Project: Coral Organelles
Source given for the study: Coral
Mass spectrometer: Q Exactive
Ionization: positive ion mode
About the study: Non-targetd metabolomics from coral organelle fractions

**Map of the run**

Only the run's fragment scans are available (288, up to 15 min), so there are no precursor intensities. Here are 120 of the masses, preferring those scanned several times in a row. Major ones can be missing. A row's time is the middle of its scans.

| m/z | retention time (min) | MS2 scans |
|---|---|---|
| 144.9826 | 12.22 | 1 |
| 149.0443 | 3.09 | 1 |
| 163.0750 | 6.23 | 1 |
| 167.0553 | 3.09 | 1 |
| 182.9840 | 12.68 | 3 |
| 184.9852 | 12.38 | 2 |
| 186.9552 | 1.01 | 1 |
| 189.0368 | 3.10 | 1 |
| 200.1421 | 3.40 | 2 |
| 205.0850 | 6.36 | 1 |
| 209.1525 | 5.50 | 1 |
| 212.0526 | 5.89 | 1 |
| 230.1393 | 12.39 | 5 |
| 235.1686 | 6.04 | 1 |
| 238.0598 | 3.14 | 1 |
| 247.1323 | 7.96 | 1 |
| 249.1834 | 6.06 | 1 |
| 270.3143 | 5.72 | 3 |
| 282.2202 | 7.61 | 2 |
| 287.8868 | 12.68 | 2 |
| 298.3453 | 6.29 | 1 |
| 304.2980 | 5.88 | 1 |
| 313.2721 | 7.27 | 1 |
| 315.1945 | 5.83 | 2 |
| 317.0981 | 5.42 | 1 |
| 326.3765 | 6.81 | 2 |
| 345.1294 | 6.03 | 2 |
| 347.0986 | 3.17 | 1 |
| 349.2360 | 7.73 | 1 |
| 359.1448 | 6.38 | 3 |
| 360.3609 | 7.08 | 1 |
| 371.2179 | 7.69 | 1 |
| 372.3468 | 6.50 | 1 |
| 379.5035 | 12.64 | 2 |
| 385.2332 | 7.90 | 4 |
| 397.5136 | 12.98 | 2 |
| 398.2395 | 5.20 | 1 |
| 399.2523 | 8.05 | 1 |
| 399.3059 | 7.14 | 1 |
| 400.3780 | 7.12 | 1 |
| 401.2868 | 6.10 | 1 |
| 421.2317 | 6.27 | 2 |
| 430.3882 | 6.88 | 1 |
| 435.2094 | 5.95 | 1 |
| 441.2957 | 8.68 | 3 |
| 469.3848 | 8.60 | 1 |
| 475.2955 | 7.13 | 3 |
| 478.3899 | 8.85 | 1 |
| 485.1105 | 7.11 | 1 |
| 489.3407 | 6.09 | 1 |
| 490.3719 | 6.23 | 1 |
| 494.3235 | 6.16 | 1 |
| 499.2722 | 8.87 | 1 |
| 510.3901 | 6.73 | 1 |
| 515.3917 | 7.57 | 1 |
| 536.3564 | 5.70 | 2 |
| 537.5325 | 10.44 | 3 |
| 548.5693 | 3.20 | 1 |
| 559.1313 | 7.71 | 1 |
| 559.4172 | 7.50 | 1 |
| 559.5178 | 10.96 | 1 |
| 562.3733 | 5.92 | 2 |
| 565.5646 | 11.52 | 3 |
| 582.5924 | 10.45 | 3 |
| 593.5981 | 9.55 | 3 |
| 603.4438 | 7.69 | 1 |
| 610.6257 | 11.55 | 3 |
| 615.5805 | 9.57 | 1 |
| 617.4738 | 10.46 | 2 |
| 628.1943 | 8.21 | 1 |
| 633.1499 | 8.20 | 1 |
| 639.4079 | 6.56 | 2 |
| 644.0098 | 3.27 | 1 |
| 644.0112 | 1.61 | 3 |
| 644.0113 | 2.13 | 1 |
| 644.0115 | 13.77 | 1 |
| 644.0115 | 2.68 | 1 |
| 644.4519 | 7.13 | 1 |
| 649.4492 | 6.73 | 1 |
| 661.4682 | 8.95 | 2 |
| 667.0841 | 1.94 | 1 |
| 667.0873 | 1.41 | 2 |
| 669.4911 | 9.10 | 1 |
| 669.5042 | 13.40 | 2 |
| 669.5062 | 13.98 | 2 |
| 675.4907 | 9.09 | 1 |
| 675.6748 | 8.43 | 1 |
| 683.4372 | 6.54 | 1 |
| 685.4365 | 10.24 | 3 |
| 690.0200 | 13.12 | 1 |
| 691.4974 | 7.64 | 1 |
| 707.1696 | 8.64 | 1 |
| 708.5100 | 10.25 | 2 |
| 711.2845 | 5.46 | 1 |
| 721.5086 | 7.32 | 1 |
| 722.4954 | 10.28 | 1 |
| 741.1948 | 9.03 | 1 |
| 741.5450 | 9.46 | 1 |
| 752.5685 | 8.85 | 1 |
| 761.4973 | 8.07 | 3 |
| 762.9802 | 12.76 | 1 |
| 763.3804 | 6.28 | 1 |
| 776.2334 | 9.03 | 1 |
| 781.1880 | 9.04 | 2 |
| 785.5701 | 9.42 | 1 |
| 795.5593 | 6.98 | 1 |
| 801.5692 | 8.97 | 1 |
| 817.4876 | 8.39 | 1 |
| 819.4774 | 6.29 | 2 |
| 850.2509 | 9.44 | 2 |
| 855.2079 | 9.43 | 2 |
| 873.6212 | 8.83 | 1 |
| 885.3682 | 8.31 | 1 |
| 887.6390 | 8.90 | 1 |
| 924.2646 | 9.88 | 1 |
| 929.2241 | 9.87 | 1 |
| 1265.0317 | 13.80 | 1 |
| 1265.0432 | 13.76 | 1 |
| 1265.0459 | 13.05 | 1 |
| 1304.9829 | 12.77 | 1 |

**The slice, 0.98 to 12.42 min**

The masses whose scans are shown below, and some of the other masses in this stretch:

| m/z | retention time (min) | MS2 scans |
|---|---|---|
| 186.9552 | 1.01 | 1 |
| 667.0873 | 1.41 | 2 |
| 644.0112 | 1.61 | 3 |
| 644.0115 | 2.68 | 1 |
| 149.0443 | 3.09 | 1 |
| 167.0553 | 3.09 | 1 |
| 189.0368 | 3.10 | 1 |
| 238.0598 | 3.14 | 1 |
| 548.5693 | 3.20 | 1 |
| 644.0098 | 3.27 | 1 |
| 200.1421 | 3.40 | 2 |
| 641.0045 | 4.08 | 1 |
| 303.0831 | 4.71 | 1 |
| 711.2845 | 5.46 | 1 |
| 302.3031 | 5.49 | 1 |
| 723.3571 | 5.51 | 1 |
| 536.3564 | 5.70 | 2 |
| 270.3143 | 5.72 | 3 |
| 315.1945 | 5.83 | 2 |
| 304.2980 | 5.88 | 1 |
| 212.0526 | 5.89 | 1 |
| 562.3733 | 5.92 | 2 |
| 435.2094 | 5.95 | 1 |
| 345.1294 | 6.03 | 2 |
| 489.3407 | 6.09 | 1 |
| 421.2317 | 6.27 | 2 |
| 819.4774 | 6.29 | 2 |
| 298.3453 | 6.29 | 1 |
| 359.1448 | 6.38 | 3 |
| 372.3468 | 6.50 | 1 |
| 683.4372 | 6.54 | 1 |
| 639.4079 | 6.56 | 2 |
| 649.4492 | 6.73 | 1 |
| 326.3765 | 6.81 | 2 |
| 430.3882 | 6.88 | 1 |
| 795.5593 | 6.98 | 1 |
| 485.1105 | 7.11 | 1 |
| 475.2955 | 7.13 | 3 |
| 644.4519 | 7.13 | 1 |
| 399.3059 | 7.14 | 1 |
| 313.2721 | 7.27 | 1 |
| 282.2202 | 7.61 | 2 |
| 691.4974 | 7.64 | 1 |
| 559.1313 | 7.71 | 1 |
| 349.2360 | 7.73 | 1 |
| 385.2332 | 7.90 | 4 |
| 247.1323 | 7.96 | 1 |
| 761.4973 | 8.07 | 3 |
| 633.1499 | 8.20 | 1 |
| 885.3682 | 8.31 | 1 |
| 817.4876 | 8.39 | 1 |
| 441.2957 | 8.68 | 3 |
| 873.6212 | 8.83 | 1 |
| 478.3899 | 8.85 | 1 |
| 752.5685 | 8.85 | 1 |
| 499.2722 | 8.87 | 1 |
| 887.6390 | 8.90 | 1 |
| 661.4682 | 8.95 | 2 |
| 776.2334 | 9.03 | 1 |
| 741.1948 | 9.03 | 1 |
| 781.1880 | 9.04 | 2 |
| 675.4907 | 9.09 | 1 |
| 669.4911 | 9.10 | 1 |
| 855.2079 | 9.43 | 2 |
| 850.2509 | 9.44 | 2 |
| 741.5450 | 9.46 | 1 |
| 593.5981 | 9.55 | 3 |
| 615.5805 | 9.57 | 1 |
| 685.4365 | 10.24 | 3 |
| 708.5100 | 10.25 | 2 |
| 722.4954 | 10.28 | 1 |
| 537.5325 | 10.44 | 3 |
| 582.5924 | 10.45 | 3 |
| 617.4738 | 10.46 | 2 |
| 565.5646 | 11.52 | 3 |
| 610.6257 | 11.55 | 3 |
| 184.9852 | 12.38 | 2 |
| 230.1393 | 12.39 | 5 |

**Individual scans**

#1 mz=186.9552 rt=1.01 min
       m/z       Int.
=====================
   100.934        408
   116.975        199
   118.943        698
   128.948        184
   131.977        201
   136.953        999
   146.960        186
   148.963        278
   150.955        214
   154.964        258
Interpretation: Reads as inorganic or metal-containing ion. Confidence 0.80.

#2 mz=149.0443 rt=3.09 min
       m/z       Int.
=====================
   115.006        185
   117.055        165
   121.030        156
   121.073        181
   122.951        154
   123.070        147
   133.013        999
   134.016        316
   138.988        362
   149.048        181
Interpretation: Tentative composition C5H9O5+. Much of the strong signal is not assigned to this ion.

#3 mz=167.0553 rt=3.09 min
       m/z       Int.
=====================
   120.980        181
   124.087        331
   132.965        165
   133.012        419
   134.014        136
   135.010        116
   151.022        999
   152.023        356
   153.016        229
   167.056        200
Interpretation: Tentative composition C5H11O6+. A better scan would help confirm this. Much of the strong signal is not assigned to this ion.

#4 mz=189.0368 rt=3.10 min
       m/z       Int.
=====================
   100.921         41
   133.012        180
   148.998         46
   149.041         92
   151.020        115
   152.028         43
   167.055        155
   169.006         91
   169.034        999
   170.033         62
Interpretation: Tentative composition C5H10NaO6+. This ion alone may not settle the call. Much of the strong signal is not assigned to this ion.

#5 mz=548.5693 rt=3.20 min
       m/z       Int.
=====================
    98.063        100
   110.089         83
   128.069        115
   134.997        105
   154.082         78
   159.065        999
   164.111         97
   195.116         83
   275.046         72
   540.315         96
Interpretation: No formula scored well. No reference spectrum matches.

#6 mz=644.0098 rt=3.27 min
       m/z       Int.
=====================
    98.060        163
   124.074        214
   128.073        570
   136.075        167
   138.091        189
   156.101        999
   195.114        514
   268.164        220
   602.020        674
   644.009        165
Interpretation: No formula scored well. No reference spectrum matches.

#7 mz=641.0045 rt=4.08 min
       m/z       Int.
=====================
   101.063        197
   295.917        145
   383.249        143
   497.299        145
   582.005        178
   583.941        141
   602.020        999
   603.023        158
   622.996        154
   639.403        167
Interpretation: Neutral losses: H2O to 622.996. No formula scored well. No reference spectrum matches.

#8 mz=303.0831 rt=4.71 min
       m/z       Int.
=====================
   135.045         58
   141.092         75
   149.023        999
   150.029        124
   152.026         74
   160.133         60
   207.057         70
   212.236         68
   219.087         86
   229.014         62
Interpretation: Tentative composition C14H16NaO6+. A better scan would help confirm this. Confidence 0.71.
Assigned peaks: 141.092 = C8H13O2+ | 149.023 = C8H5O3+

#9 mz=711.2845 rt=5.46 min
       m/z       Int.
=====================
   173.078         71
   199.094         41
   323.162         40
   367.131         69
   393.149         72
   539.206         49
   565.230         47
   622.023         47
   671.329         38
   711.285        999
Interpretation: Tentative composition C32H48NaO16+. Confidence 0.55.
Assigned peaks: 173.078 = C6H14NaO4+ | 199.094 = C8H16NaO4+ | 323.162 = C19H24NaO3+ | 565.230 = C28H37O12+ | 711.285 = C32H48NaO16+ (precursor)

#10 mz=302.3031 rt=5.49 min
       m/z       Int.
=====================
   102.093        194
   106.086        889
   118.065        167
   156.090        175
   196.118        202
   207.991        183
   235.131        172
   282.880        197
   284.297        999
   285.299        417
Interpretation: By mass alone: 106.086 C4H12NO2+. No formula scored well. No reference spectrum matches.

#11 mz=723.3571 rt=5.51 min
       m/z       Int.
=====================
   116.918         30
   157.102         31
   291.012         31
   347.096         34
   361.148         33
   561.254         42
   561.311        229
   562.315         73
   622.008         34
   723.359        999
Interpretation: Tentative composition C35H56NaO14+. Confidence 0.55.
Assigned peaks: 157.102 = C12H13+ | 291.012 = C11H8NaO8+ | 361.148 = C14H26NaO9+ | 561.311 = C24H49O14+ | 723.359 = C35H56NaO14+ (precursor)

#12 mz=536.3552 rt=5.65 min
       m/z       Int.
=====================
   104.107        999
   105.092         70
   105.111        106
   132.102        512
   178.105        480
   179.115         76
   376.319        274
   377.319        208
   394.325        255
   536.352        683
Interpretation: By mass alone: 132.102 C6H14NO2+, 105.092 C5H13O2+, 104.107 C5H14NO+. Often a marker: 104.107 (choline); isomers are possible. No formula scored well. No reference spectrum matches.

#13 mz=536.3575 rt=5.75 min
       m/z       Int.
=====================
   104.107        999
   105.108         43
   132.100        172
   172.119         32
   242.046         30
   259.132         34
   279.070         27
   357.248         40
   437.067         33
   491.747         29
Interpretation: Likely LDGCC 20:5, CCC=CCC=CCC=CCC=CCC=CCCCC(=O)OCC(O)COC(OCC[N+](C)(C)C)C(=O)[O-] or a close isomer (C30H49NO7, [M+H]+). A better scan would help confirm this. Confidence 0.71.
Ranked candidates for C30H49NO7 [M+H]+: LDGCC 20:5, CCC=CCC=CCC=CCC=CCC=CCCCC(=O)OCC(O)COC(OCC[N+](C)(C)C)C(=O)[O-]: 0.32 | something else: 0.68
Assigned peaks: 104.107 = C5H14NO+

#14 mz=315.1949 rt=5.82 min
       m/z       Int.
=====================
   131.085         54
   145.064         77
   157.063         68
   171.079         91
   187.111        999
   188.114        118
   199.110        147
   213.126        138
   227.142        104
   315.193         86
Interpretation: Tentative composition C20H27O3+. A better scan would help confirm this.

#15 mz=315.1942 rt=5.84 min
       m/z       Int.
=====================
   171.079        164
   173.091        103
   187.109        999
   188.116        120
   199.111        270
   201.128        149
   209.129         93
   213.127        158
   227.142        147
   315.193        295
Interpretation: Tentative composition C20H27O3+. A better scan would help confirm this. Much of the strong signal is not assigned to this ion.

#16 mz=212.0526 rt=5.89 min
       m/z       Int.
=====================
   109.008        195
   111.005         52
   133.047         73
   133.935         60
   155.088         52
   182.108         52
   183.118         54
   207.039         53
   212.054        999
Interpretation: Tentative composition C13H10NS+. A better scan would help confirm this.

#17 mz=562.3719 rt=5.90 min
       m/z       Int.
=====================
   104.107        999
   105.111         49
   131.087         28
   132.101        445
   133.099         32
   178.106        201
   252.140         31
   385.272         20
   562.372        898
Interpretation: [M+H]+ of C32H51NO7; a weak lead is LDGCC 22:6, CCC=CCC=CCC=CCC=CCC=CCC=CCCC(=O)OCC(O)COC(OCC[N+](C)(C)C)C(=O)[O-] or something close to it. A better scan would help confirm this. Confidence 0.55.
Assigned peaks: 104.107 = C5H14NO+ | 132.101 = C6H14NO2+ | 562.372 = C32H52NO7+ (precursor)

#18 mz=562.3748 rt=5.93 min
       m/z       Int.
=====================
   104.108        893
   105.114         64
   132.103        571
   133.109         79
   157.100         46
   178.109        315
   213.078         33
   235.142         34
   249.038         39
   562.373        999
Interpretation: Likely LDGCC 22:6, CCC=CCC=CCC=CCC=CCC=CCC=CCCC(=O)OCC(O)COC(OCC[N+](C)(C)C)C(=O)[O-] or a close isomer (C32H51NO7, [M+H]+). A better scan would help confirm this. Confidence 0.74.
Assigned peaks: 104.108 = C5H14NO+ | 562.373 = C32H52NO7+ (precursor)

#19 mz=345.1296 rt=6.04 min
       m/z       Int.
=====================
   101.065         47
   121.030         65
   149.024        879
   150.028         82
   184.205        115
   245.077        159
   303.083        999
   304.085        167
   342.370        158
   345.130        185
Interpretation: Tentative composition C17H22NaO6+. This spectrum alone may not be enough to confirm it.

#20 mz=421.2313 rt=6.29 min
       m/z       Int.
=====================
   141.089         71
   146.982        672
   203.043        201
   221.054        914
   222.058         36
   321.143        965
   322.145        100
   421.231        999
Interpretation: Ion formula C18H39NaO7P+; adduct and structure open. A better scan would help confirm this.

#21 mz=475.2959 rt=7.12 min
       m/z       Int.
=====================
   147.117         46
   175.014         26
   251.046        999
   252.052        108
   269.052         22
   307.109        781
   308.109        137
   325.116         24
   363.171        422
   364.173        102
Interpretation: C28H44O4P+; most likely C28H43O4P as [M+H]+. No structure assigned. Confidence 0.89. Class: Organic phosphoric acids and derivatives.
Assigned peaks: 147.117 = C11H15+ | 251.046 = C12H12O4P+ | 307.109 = C16H20O4P+ | 363.171 = C20H28O4P+

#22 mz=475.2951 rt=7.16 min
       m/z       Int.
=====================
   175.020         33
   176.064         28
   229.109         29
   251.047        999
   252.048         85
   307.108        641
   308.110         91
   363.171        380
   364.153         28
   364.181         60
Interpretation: C28H44O4P+; most likely C28H43O4P as [M+H]+. No structure assigned. Confidence 0.88. Class: Organic phosphoric acids and derivatives.
Assigned peaks: 251.047 = C12H12O4P+ | 307.108 = C16H20O4P+

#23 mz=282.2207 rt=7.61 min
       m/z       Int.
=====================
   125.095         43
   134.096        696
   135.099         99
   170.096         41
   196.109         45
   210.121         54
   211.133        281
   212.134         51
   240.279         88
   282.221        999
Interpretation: Tentative composition C20H28N+. A better scan would help confirm this. Confidence 0.81.
Ranked candidates for C20H27N [M+H]+: N-phenyl-4-(2,4,4-trimethylpentan-2-yl)aniline, CC(C)(C)CC(C)(C)c1ccc(Nc2ccccc2)cc1: 0.11 | 4-(2-methylheptan-2-yl)-N-phenylaniline, CCCCCC(C)(C)c1ccc(Nc2ccccc2)cc1: 0.04 | something else: 0.85
Assigned peaks: 134.096 = C9H12N+ | 170.096 = C12H12N+ | 282.221 = C20H28N+ (precursor)

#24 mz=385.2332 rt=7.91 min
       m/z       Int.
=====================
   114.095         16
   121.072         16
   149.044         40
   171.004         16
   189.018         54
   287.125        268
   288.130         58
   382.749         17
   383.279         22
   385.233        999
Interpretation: Candidate ion formulas, none certain: C19H33N2O6+ 0.29. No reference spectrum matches.

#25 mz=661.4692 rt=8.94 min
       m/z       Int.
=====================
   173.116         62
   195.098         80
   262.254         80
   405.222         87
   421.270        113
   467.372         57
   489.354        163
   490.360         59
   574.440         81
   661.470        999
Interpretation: No formula scored well. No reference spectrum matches.

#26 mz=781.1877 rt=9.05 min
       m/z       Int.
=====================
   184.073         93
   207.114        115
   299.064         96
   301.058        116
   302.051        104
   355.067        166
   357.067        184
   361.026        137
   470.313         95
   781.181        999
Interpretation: Reads as siloxane background ion. A better scan would help confirm this. Confidence 0.93.

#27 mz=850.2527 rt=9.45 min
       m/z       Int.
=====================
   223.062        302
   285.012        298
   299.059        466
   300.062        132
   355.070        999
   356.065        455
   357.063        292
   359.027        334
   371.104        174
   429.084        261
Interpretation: Reads as siloxane background ion. Confidence 0.95.

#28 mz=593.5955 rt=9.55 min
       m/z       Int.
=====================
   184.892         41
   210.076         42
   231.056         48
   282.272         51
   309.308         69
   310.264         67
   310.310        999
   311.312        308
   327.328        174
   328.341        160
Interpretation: Tentative composition C38H77N2O2+. A better scan would help confirm this. Confidence 0.70.
Ranked candidates for C38H76N2O2 [M+H]+: CCCCCCCCCCCCCCCCCC(=O)NCCNC(=O)CCCCCCCCCCCCCCCCC: 0.32 | CC(C)CCCCCCCCCCCCCCC(=O)NCCNC(=O)CCCCCCCCCCCCCCC(C)C: 0.03 | something else: 0.65
Assigned peaks: 310.310 = C20H40NO+

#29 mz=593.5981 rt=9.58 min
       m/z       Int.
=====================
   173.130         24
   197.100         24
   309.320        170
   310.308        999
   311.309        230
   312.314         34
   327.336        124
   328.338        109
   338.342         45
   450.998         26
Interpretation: Tentative composition C38H77N2O2+. A better scan would help confirm this.

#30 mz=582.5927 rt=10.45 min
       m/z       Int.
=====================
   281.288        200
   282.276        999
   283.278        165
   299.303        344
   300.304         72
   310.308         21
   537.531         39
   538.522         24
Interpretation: Tentative composition C36H76N3O2+. A better scan would help confirm this.

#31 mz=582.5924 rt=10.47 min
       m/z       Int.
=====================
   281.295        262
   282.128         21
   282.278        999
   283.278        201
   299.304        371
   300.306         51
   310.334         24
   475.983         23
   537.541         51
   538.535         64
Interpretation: Tentative composition C36H76N3O2+. A better scan would help confirm this.

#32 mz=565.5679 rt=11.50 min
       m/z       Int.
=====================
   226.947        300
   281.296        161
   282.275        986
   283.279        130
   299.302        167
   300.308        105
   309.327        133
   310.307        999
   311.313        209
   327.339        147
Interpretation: Tentative composition C36H73N2O2+. Much of the strong signal is not assigned to this ion.

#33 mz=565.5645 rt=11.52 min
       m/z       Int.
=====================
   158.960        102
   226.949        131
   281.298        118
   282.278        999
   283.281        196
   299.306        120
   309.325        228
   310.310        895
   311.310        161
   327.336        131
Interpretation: Ion formula C36H73N2O2+; adduct and structure open. A better scan would help confirm this.

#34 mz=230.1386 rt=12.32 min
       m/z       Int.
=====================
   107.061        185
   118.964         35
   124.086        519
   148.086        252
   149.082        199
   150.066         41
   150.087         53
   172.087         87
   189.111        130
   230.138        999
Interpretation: Tentative composition C11H20NO4+. A better scan would help confirm this.

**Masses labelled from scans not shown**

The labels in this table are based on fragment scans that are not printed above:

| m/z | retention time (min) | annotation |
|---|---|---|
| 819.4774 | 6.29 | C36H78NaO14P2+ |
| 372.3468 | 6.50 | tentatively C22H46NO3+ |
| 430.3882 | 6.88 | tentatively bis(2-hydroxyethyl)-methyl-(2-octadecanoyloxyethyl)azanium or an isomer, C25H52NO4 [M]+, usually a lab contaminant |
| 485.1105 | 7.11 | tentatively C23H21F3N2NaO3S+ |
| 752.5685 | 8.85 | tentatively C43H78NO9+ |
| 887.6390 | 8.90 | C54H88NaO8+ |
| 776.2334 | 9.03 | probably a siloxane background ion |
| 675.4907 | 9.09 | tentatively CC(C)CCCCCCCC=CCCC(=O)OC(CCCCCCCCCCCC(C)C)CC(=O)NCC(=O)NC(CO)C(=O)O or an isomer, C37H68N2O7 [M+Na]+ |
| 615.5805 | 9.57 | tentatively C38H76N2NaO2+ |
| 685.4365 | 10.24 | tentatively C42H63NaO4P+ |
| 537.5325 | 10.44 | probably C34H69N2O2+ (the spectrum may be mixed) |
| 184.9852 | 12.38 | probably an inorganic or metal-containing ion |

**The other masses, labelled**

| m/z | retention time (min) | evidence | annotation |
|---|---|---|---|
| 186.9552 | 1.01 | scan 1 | probably an inorganic or metal-containing ion |
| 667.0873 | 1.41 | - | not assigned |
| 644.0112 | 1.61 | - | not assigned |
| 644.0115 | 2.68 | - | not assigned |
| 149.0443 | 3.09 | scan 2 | tentatively C5H9O5+ (the spectrum may be mixed) |
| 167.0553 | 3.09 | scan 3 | tentatively C5H11O6+ (the spectrum may be mixed) |
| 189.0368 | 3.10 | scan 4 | tentatively C5H10NaO6+ (the spectrum may be mixed) |
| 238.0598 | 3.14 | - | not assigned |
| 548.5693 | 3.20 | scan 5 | not assigned |
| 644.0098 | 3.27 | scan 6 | not assigned |
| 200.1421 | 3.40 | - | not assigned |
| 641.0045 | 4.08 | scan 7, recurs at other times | not assigned (perhaps background, or a peak's tail) |
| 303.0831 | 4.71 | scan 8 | tentatively C14H16NaO6+ |
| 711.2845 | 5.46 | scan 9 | tentatively C32H48NaO16+ |
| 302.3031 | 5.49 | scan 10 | not assigned |
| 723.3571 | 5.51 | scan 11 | tentatively C35H56NaO14+ |
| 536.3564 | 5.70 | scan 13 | likely LDGCC 20:5 or an isomer, C30H49NO7 [M+H]+ |
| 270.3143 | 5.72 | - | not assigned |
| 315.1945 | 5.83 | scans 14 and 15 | tentatively C20H27O3+ |
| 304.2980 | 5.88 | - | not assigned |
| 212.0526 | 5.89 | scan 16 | tentatively C13H10NS+ |
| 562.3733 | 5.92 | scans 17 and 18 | likely LDGCC 22:6 or an isomer, C32H51NO7 [M+H]+ |
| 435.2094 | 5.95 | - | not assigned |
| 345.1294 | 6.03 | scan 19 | tentatively C17H22NaO6+ |
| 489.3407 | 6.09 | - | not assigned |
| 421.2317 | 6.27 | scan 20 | probably C18H39NaO7P+ |
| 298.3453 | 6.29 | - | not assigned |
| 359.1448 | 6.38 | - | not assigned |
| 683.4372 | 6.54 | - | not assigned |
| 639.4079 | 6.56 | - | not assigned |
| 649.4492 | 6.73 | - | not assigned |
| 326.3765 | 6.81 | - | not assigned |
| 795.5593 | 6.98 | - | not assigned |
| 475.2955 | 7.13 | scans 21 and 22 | probably C28H43O4P [M+H]+ |
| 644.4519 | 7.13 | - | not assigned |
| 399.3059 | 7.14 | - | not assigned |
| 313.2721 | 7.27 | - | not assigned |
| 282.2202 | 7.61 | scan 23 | tentatively C20H28N+ |
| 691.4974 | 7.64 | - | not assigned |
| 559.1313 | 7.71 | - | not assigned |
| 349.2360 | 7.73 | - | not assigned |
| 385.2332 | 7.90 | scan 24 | not assigned |
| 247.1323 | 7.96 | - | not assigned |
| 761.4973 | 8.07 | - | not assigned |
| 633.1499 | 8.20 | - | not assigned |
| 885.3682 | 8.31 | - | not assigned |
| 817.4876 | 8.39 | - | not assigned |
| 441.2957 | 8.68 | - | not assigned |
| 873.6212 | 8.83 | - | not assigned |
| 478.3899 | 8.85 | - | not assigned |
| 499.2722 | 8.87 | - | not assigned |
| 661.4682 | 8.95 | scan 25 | not assigned |
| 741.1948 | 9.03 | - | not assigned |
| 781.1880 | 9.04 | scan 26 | probably a siloxane background ion |
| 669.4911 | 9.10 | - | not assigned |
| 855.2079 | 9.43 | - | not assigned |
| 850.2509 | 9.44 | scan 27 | probably a siloxane background ion |
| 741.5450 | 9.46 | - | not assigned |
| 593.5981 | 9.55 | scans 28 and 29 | tentatively C38H77N2O2+ |
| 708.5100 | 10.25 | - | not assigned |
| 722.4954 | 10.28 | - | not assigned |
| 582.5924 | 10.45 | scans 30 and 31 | tentatively C36H76N3O2+ |
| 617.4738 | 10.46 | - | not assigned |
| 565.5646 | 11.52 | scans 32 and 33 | tentatively C36H73N2O2+ (the spectrum may be mixed) |
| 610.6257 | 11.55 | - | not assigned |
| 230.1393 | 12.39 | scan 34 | tentatively C11H20NO4+ |